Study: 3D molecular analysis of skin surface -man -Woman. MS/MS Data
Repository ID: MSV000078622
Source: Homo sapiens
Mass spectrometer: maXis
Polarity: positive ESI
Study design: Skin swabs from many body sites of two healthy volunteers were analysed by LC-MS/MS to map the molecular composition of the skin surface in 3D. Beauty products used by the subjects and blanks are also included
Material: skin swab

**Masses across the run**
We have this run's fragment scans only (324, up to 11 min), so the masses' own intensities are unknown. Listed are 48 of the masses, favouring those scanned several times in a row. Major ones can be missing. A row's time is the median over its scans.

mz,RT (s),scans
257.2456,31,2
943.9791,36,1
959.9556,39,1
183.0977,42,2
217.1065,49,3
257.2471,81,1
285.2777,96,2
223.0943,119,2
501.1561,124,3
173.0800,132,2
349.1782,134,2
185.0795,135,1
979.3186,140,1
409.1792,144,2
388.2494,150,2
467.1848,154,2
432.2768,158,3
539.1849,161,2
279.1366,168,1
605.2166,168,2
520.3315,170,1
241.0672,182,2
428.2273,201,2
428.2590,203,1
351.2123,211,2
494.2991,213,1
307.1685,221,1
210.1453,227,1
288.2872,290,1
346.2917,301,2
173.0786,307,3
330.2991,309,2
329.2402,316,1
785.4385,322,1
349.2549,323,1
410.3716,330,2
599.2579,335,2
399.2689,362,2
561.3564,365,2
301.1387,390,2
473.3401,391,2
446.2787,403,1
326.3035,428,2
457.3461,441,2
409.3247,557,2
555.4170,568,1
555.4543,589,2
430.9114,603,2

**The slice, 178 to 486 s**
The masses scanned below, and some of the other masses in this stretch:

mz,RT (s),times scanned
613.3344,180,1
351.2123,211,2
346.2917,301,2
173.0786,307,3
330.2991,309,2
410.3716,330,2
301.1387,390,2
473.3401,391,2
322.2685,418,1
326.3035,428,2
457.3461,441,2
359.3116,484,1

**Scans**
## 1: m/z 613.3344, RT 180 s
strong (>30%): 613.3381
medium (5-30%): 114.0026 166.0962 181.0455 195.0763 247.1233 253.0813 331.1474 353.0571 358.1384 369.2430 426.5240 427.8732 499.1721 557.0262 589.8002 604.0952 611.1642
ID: Tentative composition C26H54NaO14+. Another ion of the same compound would help confirm this. Much of the strong signal is not assigned to this ion.

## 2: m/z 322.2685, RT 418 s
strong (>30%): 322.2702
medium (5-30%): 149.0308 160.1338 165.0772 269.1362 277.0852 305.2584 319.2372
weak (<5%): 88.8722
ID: Tentative composition C18H37NNaO2+. Another ion of the same compound would help confirm this.

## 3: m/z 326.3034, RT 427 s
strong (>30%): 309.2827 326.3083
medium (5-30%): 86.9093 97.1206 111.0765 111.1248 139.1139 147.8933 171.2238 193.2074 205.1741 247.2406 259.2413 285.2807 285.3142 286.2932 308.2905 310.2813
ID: Tentative composition C20H40NO2+. Much of the strong signal is not assigned to this ion.

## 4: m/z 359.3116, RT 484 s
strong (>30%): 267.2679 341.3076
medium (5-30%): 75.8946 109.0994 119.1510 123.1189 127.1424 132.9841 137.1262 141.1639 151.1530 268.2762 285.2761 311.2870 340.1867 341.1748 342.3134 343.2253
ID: Tentatively the lipid MG 18:0 (C21H42O4, [M+H]+).

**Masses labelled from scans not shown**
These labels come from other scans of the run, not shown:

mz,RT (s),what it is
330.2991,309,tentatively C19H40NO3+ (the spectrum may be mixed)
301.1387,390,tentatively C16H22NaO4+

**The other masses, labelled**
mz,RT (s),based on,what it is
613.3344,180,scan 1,tentatively C26H54NaO14+ (the spectrum may be mixed)
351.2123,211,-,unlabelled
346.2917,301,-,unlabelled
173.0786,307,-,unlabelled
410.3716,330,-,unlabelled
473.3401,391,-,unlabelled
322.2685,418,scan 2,tentatively C18H37NNaO2+
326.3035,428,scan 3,tentatively C20H40NO2+ (the spectrum may be mixed)
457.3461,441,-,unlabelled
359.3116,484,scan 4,"tentatively MG 18:0, C21H42O4 [M+H]+"